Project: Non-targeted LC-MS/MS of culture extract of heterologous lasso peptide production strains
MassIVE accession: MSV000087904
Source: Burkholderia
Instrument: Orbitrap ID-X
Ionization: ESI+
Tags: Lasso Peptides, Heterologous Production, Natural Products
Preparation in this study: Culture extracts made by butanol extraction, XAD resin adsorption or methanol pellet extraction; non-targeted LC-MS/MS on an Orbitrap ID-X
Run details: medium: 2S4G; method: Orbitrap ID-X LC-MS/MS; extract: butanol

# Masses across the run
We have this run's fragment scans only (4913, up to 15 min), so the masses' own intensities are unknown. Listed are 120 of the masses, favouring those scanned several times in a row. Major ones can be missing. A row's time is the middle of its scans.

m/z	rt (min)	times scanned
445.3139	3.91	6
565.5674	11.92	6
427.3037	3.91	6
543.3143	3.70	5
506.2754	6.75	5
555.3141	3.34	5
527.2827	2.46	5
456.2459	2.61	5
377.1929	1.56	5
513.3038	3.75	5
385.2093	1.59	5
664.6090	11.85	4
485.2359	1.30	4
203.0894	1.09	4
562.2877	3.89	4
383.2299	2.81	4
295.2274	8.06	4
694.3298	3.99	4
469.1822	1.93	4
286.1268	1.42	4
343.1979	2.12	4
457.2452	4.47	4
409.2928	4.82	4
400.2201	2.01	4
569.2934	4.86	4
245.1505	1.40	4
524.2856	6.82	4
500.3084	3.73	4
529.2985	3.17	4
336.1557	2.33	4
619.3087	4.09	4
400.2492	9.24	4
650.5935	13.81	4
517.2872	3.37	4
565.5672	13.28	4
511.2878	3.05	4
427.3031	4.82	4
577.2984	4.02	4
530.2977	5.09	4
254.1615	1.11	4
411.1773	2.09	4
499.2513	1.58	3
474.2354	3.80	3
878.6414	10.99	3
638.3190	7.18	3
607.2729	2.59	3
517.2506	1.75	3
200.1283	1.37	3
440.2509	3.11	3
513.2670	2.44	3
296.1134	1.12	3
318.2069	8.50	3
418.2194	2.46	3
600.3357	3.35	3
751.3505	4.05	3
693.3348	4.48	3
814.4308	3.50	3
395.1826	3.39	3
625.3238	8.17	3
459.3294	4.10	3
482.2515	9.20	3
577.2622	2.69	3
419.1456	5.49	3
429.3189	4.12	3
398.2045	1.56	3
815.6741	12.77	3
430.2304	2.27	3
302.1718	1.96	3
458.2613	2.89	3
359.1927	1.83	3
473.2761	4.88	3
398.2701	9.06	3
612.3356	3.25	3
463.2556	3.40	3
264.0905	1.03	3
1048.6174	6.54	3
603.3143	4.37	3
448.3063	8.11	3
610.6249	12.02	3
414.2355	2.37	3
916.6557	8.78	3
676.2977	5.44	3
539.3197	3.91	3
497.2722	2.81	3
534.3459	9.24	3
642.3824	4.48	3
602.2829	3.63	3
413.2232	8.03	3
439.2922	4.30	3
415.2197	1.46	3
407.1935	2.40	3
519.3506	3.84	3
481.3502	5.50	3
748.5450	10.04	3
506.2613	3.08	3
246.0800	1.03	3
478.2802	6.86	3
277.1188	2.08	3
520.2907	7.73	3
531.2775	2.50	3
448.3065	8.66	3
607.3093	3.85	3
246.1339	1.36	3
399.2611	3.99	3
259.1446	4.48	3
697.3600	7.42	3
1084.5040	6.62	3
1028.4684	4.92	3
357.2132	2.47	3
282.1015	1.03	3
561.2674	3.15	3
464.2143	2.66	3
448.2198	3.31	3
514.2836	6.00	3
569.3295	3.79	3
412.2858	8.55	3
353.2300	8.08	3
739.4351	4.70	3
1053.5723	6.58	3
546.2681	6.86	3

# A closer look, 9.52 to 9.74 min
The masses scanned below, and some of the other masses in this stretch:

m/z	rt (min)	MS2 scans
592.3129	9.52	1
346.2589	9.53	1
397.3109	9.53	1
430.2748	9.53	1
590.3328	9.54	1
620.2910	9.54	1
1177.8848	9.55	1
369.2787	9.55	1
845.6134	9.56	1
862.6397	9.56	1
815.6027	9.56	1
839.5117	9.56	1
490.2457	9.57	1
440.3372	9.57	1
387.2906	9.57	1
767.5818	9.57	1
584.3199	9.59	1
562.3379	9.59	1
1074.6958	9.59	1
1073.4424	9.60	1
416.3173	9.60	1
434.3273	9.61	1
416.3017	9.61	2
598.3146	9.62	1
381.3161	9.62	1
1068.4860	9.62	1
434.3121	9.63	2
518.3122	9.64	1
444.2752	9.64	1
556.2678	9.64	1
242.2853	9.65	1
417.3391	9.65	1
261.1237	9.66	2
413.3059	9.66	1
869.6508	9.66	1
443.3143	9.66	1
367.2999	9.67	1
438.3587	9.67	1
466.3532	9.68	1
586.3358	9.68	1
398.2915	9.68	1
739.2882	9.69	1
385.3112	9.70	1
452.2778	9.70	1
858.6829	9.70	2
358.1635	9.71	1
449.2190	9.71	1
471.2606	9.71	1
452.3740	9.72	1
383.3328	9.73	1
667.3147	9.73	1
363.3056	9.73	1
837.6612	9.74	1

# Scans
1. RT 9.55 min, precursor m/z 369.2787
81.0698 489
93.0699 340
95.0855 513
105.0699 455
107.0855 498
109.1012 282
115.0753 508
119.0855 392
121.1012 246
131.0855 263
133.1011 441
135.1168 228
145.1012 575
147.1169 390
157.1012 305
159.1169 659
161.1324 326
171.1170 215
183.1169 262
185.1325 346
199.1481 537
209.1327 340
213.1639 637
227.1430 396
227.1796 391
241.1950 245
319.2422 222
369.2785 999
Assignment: Ion formula C25H37O2+; adduct and structure open. Confidence 1.00.
Assigned peaks:
- 81.0698 C6H9+
- 93.0699 C7H9+
- 95.0855 C7H11+
- 105.0699 C8H9+
- 107.0855 C8H11+
- 109.1012 C8H13+
- 115.0753 C6H11O2+
- 119.0855 C9H11+
- 121.1012 C9H13+
- 131.0855 C10H11+
- 133.1011 C10H13+
- 135.1168 C10H15+
- 145.1012 C11H13+
- 147.1169 C11H15+
- 157.1012 C12H13+
- 159.1169 C12H15+
- 161.1324 C12H17+
- 171.1170 C13H15+
- 183.1169 C14H15+
- 185.1325 C14H17+
- 199.1481 C15H19+
- 209.1327 C16H17+
- 213.1639 C16H21+
- 227.1430 C16H19O+
- 227.1796 C17H23+
- 241.1950 C18H25+
- 319.2422 C24H31+
- 369.2785 precursor

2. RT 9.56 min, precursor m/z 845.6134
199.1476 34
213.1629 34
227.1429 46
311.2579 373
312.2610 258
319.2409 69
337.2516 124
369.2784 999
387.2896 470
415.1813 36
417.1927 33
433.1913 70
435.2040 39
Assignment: Ion formula C50H85O10+; adduct and structure open. Confidence 1.00. Likely class: Steroids and steroid derivatives.
Assigned peaks:
- 227.1429 C16H19O+
- 311.2579 C19H35O3+
- 319.2409 C24H31+
- 337.2516 C24H33O+
- 369.2784 C25H37O2+
- 387.2896 C25H39O3+

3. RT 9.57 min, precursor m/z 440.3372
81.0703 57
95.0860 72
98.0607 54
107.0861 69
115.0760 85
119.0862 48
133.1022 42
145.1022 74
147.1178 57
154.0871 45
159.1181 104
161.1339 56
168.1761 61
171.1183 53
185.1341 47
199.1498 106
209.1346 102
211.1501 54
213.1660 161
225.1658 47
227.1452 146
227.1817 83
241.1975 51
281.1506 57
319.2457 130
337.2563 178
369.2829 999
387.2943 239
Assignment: Low-mass fragments fit 115.0760 C6H11O2+, 107.0861 C8H11+, 98.0607 C5H8NO+, 95.0860 C7H11+, 81.0703 C6H9+.

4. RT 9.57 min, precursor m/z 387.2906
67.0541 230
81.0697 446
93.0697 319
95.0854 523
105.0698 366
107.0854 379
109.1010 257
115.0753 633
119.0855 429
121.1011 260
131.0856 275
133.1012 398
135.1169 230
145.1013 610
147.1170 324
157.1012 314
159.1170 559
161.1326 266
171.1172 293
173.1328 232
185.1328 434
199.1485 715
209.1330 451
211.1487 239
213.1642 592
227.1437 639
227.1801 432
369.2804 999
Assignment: Ion formula C25H39O3+; adduct and structure open. Confidence 1.00.
Assigned peaks:
- 67.0541 C5H7+
- 81.0697 C6H9+
- 93.0697 C7H9+
- 95.0854 C7H11+
- 105.0698 C8H9+
- 107.0854 C8H11+
- 109.1010 C8H13+
- 115.0753 C6H11O2+
- 119.0855 C9H11+
- 121.1011 C9H13+
- 131.0856 C10H11+
- 133.1012 C10H13+
- 135.1169 C10H15+
- 145.1013 C11H13+
- 147.1170 C11H15+
- 157.1012 C12H13+
- 159.1170 C12H15+
- 161.1326 C12H17+
- 171.1172 C13H15+
- 173.1328 C13H17+
- 185.1328 C14H17+
- 199.1485 C15H19+
- 209.1330 C16H17+
- 211.1487 C16H19+
- 213.1642 C16H21+
- 227.1437 C16H19O+
- 227.1801 C17H23+
- 369.2804 C25H37O2+ (loss of H2O)

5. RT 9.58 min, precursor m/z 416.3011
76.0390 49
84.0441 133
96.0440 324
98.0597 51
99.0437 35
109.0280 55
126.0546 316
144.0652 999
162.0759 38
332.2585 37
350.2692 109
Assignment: Best ion formula, uncertain: C22H42NO6+. Confidence 0.66.
Assigned peaks:
- 76.0390 C2H6NO2+
- 84.0441 C4H6NO+
- 96.0440 C5H6NO+
- 98.0597 C5H8NO+
- 109.0280 C6H5O2+
- 126.0546 C6H8NO2+
- 144.0652 C6H10NO3+
- 350.2692 C21H36NO3+

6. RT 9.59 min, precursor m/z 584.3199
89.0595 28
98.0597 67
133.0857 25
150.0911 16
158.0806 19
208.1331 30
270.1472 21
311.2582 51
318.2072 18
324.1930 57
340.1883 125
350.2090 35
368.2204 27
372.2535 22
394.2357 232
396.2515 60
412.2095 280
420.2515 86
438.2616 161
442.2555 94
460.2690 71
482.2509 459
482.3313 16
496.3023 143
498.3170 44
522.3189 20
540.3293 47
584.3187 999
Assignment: Likely formula C31H47NO8 ([M+Na]+, ion C31H47NNaO8+). Confidence 0.99.
Assigned peaks:
- 98.0597 C5H8NO+
- 158.0806 C7H12NO3+
- 208.1331 C12H18NO2+
- 270.1472 C15H21NNaO2+
- 311.2582 C19H35O3+
- 324.1930 C19H27NNaO2+
- 340.1883 C19H27NNaO3+
- 350.2090 C21H29NNaO2+
- 368.2204 C21H31NNaO3+
- 372.2535 C23H34NO3+
- 394.2357 C23H33NNaO3+
- 396.2515 C23H35NNaO3+
- 412.2095 C22H31NNaO5+
- 420.2515 C25H35NNaO3+
- 438.2616 C25H37NNaO4+
- 442.2555 C24H37NNaO5+
- 482.2509 C26H37NNaO6+
- 496.3023 C28H43NNaO5+ (loss of C3H4O3)
- 522.3189 C30H45NNaO5+ (loss of CH2O3)
- 540.3293 C30H47NNaO6+ (loss of CO2)
- 584.3187 precursor

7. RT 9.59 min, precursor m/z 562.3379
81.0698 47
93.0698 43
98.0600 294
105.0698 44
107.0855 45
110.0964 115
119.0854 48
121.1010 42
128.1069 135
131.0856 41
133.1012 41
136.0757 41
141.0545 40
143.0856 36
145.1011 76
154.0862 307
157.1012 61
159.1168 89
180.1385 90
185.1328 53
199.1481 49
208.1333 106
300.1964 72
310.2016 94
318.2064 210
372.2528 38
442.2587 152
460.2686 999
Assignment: Comes out with scan 6, and together they fit one molecule, C31H47NO8, as [M+Na]+ there and [M+H]+ here. [M+H]+ of C31H47NO8; a weak lead is CCCC(=O)OC(C)C=CC(=O)NC1CC(C)C(CC=C(C)C=CC2CC3(CO3)CC(CC(=O)OC)O2)OC1C or something close to it. Confidence 0.51.
Assigned peaks:
- 81.0698 C6H9+
- 93.0698 C7H9+
- 98.0600 C5H8NO+
- 105.0698 C8H9+
- 107.0855 C8H11+
- 110.0964 C7H12N+
- 119.0854 C9H11+
- 121.1010 C9H13+
- 128.1069 C7H14NO+
- 131.0856 C10H11+
- 133.1012 C10H13+
- 136.0757 C8H10NO+
- 141.0545 C7H9O3+
- 145.1011 C11H13+
- 154.0862 C8H12NO2+
- 157.1012 C12H13+
- 159.1168 C12H15+
- 180.1385 C11H18NO+
- 185.1328 C14H17+
- 199.1481 C15H19+
- 208.1333 C12H18NO2+
- 300.1964 C19H26NO2+
- 310.2016 C17H28NO4+
- 318.2064 C19H28NO3+
- 442.2587 C26H36NO5+
- 460.2686 C26H38NO6+

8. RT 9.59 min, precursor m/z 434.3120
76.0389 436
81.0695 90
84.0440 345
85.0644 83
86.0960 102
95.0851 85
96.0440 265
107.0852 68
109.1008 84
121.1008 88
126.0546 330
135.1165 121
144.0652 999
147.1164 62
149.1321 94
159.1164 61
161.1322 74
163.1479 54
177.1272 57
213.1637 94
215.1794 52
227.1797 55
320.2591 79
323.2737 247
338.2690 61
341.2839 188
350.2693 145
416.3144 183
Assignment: Likely formula C22H43NO7 ([M+H]+, ion C22H44NO7+). Confidence 0.98.
Assigned peaks:
- 76.0389 C2H6NO2+
- 81.0695 C6H9+
- 84.0440 C4H6NO+
- 85.0644 C5H9O+
- 86.0960 C5H12N+
- 95.0851 C7H11+
- 96.0440 C5H6NO+
- 107.0852 C8H11+
- 109.1008 C8H13+
- 121.1008 C9H13+
- 126.0546 C6H8NO2+
- 135.1165 C10H15+
- 144.0652 C6H10NO3+
- 147.1164 C11H15+
- 149.1321 C11H17+
- 159.1164 C12H15+
- 161.1322 C12H17+
- 163.1479 C12H19+
- 177.1272 C12H17O+
- 213.1637 C16H21+
- 215.1794 C16H23+
- 227.1797 C17H23+
- 320.2591 C20H34NO2+
- 338.2690 C20H36NO3+
- 350.2693 C21H36NO3+

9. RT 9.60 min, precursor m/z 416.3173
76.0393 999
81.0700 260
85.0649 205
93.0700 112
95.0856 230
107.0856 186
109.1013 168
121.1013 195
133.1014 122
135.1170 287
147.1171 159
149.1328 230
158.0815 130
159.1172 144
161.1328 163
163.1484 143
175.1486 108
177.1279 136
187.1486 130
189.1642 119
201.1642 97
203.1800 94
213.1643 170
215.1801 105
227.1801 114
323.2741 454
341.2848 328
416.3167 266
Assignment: Ion formula C26H42NO3+; adduct and structure open. Confidence 1.00.
Assigned peaks:
- 76.0393 C2H6NO2+
- 81.0700 C6H9+
- 85.0649 C5H9O+
- 93.0700 C7H9+
- 95.0856 C7H11+
- 107.0856 C8H11+
- 109.1013 C8H13+
- 121.1013 C9H13+
- 133.1014 C10H13+
- 135.1170 C10H15+
- 147.1171 C11H15+
- 149.1328 C11H17+
- 158.0815 C7H12NO3+
- 159.1172 C12H15+
- 161.1328 C12H17+
- 163.1484 C12H19+
- 175.1486 C13H19+
- 177.1279 C12H17O+
- 187.1486 C14H19+
- 189.1642 C14H21+
- 201.1642 C15H21+
- 203.1800 C15H23+
- 213.1643 C16H21+
- 215.1801 C16H23+
- 227.1801 C17H23+
- 323.2741 C24H35+ (loss of C2H7NO3)
- 341.2848 C24H37O+ (loss of C2H5NO2)
- 416.3167 precursor

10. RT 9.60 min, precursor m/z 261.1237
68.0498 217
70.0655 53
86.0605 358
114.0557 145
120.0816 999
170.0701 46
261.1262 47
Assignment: Likely formula C14H16N2O3 ([M+H]+, ion C14H17N2O3+). Confidence 0.92.
Assigned peaks:
- 68.0498 C4H6N+
- 70.0655 C4H8N+
- 86.0605 C4H8NO+
- 114.0557 C5H8NO2+
- 120.0816 C8H10N+
- 261.1262 precursor

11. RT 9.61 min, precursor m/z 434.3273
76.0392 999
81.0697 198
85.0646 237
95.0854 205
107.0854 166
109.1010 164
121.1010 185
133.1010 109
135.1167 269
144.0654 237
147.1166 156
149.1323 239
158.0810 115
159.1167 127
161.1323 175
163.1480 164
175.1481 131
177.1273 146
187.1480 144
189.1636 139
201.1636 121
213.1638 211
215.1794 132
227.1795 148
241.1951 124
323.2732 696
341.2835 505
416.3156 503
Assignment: Putatively Glycolithocholic acid (C26H43NO4, [M+H]+): C1CC2C(CCC3CC(O)CCC32C)C2CCC(C(C)CCC(=O)NCC(=O)O)C12C.
Assigned peaks:
- 76.0392 C2H6NO2+
- 81.0697 C6H9+
- 85.0646 C5H9O+
- 95.0854 C7H11+
- 107.0854 C8H11+
- 109.1010 C8H13+
- 121.1010 C9H13+
- 133.1010 C10H13+
- 135.1167 C10H15+
- 147.1166 C11H15+
- 149.1323 C11H17+
- 158.0810 C7H12NO3+
- 159.1167 C12H15+
- 161.1323 C12H17+
- 163.1480 C12H19+
- 175.1481 C13H19+
- 187.1480 C14H19+
- 189.1636 C14H21+
- 201.1636 C15H21+
- 213.1638 C16H21+
- 215.1794 C16H23+
- 227.1795 C17H23+
- 241.1951 C18H25+
- 323.2732 C24H35+
- 341.2835 C24H37O+ (loss of C2H7NO3)
- 416.3156 C26H42NO3+ (loss of H2O)

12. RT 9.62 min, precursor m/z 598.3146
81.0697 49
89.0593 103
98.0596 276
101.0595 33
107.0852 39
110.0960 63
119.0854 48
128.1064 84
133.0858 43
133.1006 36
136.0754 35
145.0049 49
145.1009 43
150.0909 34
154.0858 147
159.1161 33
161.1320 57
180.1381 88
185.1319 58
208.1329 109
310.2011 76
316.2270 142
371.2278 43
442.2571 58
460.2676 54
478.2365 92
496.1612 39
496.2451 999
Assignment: Tentative formulas, best first: C30H49NO9P+, score 0.66. Top candidate: [M+H]+ of C30H48NO9P. If C30H49NO9P+: fragment formulas: 496.2451 C25H39NO7P+, 478.2365 C25H37NO6P+, 442.2571 C19H41NO8P+, 316.2270 C20H30NO2+, 310.2011 C17H28NO4+, 208.1329 C12H18NO2+, 185.1319 C14H17+, 180.1381 C11H18NO+, 161.1320 C12H17+, 154.0858 C8H12NO2+, 145.1009 C11H13+, 145.0049 C5H6O3P+, 133.0858 C6H13O3+, 128.1064 C7H14NO+, 119.0854 C9H11+, 110.0960 C7H12N+, 98.0596 C5H8NO+, 89.0593 C4H9O2+, 81.0697 C6H9+.

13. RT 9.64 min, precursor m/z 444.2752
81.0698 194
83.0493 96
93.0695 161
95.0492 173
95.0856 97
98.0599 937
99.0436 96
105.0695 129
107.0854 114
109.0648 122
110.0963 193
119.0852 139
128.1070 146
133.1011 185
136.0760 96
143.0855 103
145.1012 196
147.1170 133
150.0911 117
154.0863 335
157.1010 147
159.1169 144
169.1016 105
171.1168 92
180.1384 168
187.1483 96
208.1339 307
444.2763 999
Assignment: Ion formula C26H38NO5+; adduct and structure open. Confidence 0.99.
Assigned peaks:
- 81.0698 C6H9+
- 83.0493 C5H7O+
- 93.0695 C7H9+
- 95.0492 C6H7O+
- 95.0856 C7H11+
- 98.0599 C5H8NO+
- 99.0436 C5H7O2+
- 105.0695 C8H9+
- 107.0854 C8H11+
- 109.0648 C7H9O+
- 110.0963 C7H12N+
- 119.0852 C9H11+
- 128.1070 C7H14NO+
- 133.1011 C10H13+
- 136.0760 C8H10NO+
- 143.0855 C11H11+
- 145.1012 C11H13+
- 147.1170 C11H15+
- 150.0911 C9H12NO+
- 154.0863 C8H12NO2+
- 157.1010 C12H13+
- 159.1169 C12H15+
- 169.1016 C13H13+
- 171.1168 C13H15+
- 180.1384 C11H18NO+
- 187.1483 C14H19+
- 208.1339 C12H18NO2+
- 444.2763 precursor

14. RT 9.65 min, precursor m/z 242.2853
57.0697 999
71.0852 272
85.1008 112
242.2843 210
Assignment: Ion formula C16H36N+; adduct and structure open. Confidence 1.00.
Assigned peaks:
- 57.0697 C4H9+
- 71.0852 C5H11+
- 85.1008 C6H13+
- 242.2843 precursor

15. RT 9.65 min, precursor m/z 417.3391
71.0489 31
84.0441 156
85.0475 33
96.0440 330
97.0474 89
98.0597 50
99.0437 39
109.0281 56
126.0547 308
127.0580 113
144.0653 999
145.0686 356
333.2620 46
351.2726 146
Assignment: Low-mass fragments fit 144.0653 C6H10NO3+, 84.0441 C4H6NO+.

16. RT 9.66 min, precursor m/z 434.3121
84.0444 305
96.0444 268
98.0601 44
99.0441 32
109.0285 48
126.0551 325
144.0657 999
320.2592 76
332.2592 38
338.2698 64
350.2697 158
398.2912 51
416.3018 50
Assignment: Likely formula C22H43NO7 ([M+H]+, ion C22H44NO7+). Confidence 0.99.
Candidates for C22H43NO7 [M+H]+, with the chance of each:
- CCCCCCCCCCCCCC(O)CC(=O)NC1C(O)OC(CO)C(O)C1O (in silico) 0.08
- CCCCCCCCCCCCCC(O)CC(=O)NC(C=O)C(O)C(O)C(O)CO (in silico) 0.07
- something else 0.85
Assigned peaks:
- 84.0444 C4H6NO+
- 96.0444 C5H6NO+
- 98.0601 C5H8NO+
- 109.0285 C6H5O2+
- 126.0551 C6H8NO2+
- 144.0657 C6H10NO3+
- 320.2592 C20H34NO2+
- 338.2698 C20H36NO3+
- 350.2697 C21H36NO3+
- 398.2912 C22H40NO5+ (loss of 2 H2O)
- 416.3018 C22H42NO6+ (loss of H2O)

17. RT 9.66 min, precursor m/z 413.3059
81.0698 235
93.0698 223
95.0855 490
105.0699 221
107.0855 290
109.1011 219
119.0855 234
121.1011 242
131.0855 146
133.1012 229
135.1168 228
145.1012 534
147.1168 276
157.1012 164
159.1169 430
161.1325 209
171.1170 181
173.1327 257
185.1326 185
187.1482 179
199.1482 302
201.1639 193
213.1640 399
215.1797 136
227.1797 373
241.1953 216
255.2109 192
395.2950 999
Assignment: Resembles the [M+H-2H2O]+ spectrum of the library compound (CC(CCCC(CO)C(=O)O)C1CCC2C3C(O)CC4CC(O)CCC4(C)C3CC(O)C12C, m/z 431.3156); the precursor differs by -H2O. That gives C27H41O3+. The formula is firmer than the structure.
Assigned peaks:
- 95.0855 C7H11+
- 105.0699 C8H9+
- 107.0855 C8H11+
- 109.1011 C8H13+
- 119.0855 C9H11+
- 121.1011 C9H13+
- 131.0855 C10H11+
- 133.1012 C10H13+
- 135.1168 C10H15+
- 145.1012 C11H13+
- 147.1168 C11H15+
- 157.1012 C12H13+
- 159.1169 C12H15+
- 161.1325 C12H17+
- 171.1170 C13H15+
- 173.1327 C13H17+
- 185.1326 C14H17+
- 187.1482 C14H19+
- 199.1482 C15H19+
- 201.1639 C15H21+
- 213.1640 C16H21+
- 215.1797 C16H23+
- 227.1797 C17H23+
- 241.1953 C18H25+
- 255.2109 C19H27+
- 395.2950 C27H39O2+ (loss of H2O)

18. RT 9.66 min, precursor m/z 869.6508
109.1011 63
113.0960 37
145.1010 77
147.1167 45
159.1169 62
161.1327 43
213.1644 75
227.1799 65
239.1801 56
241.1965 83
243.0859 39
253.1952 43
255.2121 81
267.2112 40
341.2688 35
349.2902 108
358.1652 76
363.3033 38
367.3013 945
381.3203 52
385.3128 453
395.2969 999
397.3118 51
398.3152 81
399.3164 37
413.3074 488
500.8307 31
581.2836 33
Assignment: Best ion formula, uncertain: C52H87N2O8+. What was isolated is the M+2 isotope of that ion.

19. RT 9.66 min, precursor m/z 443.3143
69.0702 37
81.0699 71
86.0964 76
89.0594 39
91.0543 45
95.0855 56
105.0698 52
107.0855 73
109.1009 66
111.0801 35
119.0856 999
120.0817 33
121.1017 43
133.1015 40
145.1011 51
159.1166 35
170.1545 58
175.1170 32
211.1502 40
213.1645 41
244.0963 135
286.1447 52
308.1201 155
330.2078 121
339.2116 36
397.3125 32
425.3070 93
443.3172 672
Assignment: Low-mass fragments fit 170.1545 C10H20NO+, 145.1011 C11H13+, 119.0856 C9H11+, 109.1009 C8H13+, 107.0855 C8H11+, 105.0698 C8H9+, 95.0855 C7H11+, 86.0964 C5H12N+, 81.0699 C6H9+.

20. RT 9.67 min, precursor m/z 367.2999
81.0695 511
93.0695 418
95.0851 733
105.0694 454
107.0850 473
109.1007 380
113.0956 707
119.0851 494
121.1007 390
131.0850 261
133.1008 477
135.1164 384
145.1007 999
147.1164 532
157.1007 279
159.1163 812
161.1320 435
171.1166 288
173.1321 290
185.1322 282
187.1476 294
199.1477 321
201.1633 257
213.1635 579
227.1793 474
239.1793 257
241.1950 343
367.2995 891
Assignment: Ion formula C26H39O+; adduct and structure open. Confidence 1.00. Likely class: Steroids and steroid derivatives.
Assigned peaks:
- 81.0695 C6H9+
- 93.0695 C7H9+
- 95.0851 C7H11+
- 105.0694 C8H9+
- 107.0850 C8H11+
- 109.1007 C8H13+
- 113.0956 C7H13O+
- 119.0851 C9H11+
- 121.1007 C9H13+
- 131.0850 C10H11+
- 133.1008 C10H13+
- 135.1164 C10H15+
- 145.1007 C11H13+
- 147.1164 C11H15+
- 157.1007 C12H13+
- 159.1163 C12H15+
- 161.1320 C12H17+
- 171.1166 C13H15+
- 173.1321 C13H17+
- 185.1322 C14H17+
- 187.1476 C14H19+
- 199.1477 C15H19+
- 201.1633 C15H21+
- 213.1635 C16H21+
- 227.1793 C17H23+
- 239.1793 C18H23+
- 241.1950 C18H25+
- 367.2995 precursor

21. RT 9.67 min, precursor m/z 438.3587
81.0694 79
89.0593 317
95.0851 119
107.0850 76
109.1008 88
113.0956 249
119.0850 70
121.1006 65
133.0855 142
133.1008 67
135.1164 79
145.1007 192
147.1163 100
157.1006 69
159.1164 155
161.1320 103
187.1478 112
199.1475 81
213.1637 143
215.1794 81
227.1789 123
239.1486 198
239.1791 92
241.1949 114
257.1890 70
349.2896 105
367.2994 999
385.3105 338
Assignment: Ion formula C26H48NO4+; adduct and structure open. Confidence 1.00.
Assigned peaks:
- 81.0694 C6H9+
- 95.0851 C7H11+
- 107.0850 C8H11+
- 109.1008 C8H13+
- 113.0956 C7H13O+
- 119.0850 C9H11+
- 121.1006 C9H13+
- 133.1008 C10H13+
- 135.1164 C10H15+
- 145.1007 C11H13+
- 147.1163 C11H15+
- 157.1006 C12H13+
- 159.1164 C12H15+
- 161.1320 C12H17+
- 187.1478 C14H19+
- 199.1475 C15H19+
- 213.1637 C16H21+
- 215.1794 C16H23+
- 227.1789 C17H23+
- 239.1791 C18H23+
- 349.2896 C26H37+
- 367.2994 C26H39O+
- 385.3105 C26H41O2+ (loss of 2 H2O + NH3)

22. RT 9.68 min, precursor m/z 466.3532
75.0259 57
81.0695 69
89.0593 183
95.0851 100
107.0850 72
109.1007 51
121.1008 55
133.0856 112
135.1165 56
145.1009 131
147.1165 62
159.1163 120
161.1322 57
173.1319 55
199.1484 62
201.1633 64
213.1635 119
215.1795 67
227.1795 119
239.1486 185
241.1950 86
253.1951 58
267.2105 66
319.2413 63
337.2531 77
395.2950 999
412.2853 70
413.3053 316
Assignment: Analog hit: trihydroxycholestanoic acid | CC(CCCC(C)C1CCC2C3C(O)CC4CC(O)CCC4(C)C3CC(O)C12C)C(=O)O | [M+NH4]+ | delta -2.0157 | -H2. Ion C27H48NO5+, neutral C27H44O5. The link is tentative.
Assigned peaks:
- 81.0695 C6H9+
- 95.0851 C7H11+
- 107.0850 C8H11+
- 109.1007 C8H13+
- 121.1008 C9H13+
- 135.1165 C10H15+
- 145.1009 C11H13+
- 147.1165 C11H15+
- 159.1163 C12H15+
- 161.1322 C12H17+
- 173.1319 C13H17+
- 199.1484 C15H19+
- 201.1633 C15H21+
- 213.1635 C16H21+
- 215.1795 C16H23+
- 227.1795 C17H23+
- 241.1950 C18H25+
- 253.1951 C19H25+
- 395.2950 C27H39O2+
- 413.3053 C27H41O3+ (loss of 2 H2O + NH3)

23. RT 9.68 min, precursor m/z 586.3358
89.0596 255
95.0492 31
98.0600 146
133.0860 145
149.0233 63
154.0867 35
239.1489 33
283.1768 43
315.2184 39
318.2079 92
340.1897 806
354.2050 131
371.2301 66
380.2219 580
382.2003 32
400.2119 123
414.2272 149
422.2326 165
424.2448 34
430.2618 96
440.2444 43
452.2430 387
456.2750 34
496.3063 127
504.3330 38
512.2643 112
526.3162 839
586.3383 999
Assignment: Likely formula C31H49NO8 ([M+Na]+, ion C31H49NNaO8+). Confidence 0.99.
Assigned peaks:
- 98.0600 C5H8NO+
- 149.0233 C8H5O3+
- 154.0867 C8H12NO2+
- 354.2050 C20H29NNaO3+
- 400.2119 C23H30NO5+
- 414.2272 C24H32NO5+
- 424.2448 C24H35NNaO4+
- 456.2750 C27H38NO5+
- 496.3063 C30H42NO5+
- 504.3330 C29H46NO6+ (loss of C2H3NaO2)
- 586.3383 precursor

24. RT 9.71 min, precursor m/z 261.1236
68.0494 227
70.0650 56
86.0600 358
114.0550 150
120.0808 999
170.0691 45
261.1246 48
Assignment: Likely formula C14H16N2O3 ([M+H]+, ion C14H17N2O3+). Confidence 0.92.
Assigned peaks:
- 68.0494 C4H6N+
- 70.0650 C4H8N+
- 86.0600 C4H8NO+
- 114.0550 C5H8NO2+
- 120.0808 C8H10N+
- 261.1246 precursor

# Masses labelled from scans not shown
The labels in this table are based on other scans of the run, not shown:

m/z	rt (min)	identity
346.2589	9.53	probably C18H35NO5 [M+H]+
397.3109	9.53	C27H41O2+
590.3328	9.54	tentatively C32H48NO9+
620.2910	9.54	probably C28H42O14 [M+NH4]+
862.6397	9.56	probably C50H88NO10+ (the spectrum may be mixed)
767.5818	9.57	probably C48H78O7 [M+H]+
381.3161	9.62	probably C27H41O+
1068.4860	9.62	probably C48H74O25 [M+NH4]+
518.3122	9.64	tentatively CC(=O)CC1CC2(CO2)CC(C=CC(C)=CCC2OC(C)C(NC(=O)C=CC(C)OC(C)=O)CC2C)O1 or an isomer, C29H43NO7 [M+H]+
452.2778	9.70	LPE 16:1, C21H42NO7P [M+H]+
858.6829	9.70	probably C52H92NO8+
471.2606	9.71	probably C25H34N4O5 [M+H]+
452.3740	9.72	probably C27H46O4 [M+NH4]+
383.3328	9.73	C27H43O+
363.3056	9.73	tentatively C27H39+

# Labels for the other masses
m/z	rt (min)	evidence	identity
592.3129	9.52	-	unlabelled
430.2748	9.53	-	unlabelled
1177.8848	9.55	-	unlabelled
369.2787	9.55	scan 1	C25H37O2+
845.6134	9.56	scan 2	C50H85O10+
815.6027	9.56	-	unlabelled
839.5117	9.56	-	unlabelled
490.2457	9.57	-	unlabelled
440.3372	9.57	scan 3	unlabelled
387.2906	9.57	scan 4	C25H39O3+
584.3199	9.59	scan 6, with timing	probably [M+Na]+ of the molecule that gives 562.3379 (C31H47NO8)
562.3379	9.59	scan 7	tentatively CCCC(=O)OC(C)C=CC(=O)NC1CC(C)C(CC=C(C)C=CC2CC3(CO3)CC(CC(=O)OC)O2)OC1C or an isomer, C31H47NO8 [M+H]+
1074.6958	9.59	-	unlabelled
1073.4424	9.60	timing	probably [M+Na]+ of the molecule that gives 1068.4860 (C48H74O25)
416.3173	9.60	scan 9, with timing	probably [M+H-H2O]+ of the molecule that gives 434.3273 (putatively Glycolithocholic acid)
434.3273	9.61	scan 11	putatively Glycolithocholic acid, C26H43NO4 [M+H]+
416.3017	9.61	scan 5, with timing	probably [M+H-H2O]+ of the molecule that gives 434.3121 (C22H43NO7)
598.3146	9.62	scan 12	unlabelled
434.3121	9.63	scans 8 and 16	probably C22H43NO7 [M+H]+
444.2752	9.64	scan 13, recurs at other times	C26H38NO5+ (perhaps background, or a peak's tail)
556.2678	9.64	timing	probably [M+K]+ of the molecule that gives 518.3122 (C29H43NO7)
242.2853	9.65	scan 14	C16H36N+
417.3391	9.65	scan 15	unlabelled
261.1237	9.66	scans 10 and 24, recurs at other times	probably C14H16N2O3 [M+H]+ (perhaps background, or a peak's tail)
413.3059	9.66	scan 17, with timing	probably [M+H-2H2O]+ of the molecule that gives 466.3532 (C27H44O5)
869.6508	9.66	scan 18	perhaps an isotope peak of C52H87N2O8+
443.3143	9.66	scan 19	unlabelled
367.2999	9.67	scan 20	C26H39O+
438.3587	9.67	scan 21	C26H48NO4+
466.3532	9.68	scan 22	probably C27H44O5 [M+NH4]+
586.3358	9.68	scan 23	probably C31H49NO8 [M+Na]+
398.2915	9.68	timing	probably [M+H-2H2O]+ of the molecule that gives 434.3121 (C22H43NO7)
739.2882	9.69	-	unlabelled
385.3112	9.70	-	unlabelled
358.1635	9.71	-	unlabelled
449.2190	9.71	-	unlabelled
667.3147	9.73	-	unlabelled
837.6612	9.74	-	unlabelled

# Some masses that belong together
- At 9.59 min, 2 masses probably come from one molecule, tentatively CCCC(=O)OC(C)C=CC(=O)NC1CC(C)C(CC=C(C)C=CC2CC3(CO3)CC(CC(=O)OC)O2)OC1C or an isomer (C31H47NO8): 562.3379 [M+H]+ and 584.3199 [M+Na]+.
- At 9.61 min, 2 masses probably come from one molecule, putatively Glycolithocholic acid (C26H43NO4): 434.3273 [M+H]+ and 416.3173 [M+H-H2O]+.
- At 9.62 min, 2 masses probably come from one molecule, C48H74O25: 1068.4860 [M+NH4]+ and 1073.4424 [M+Na]+.
- At 9.63 min, 3 masses probably come from one molecule, C22H43NO7: 434.3121 [M+H]+, 416.3017 [M+H-H2O]+ and 398.2915 [M+H-2H2O]+.
- At 9.64 min, 2 masses probably come from one molecule, tentatively CC(=O)CC1CC2(CO2)CC(C=CC(C)=CCC2OC(C)C(NC(=O)C=CC(C)OC(C)=O)CC2C)O1 or an isomer (C29H43NO7): 518.3122 [M+H]+ and 556.2678 [M+K]+.
- At 9.68 min, 2 masses probably come from one molecule, C27H44O5: 466.3532 [M+NH4]+ and 413.3059 [M+H-2H2O]+.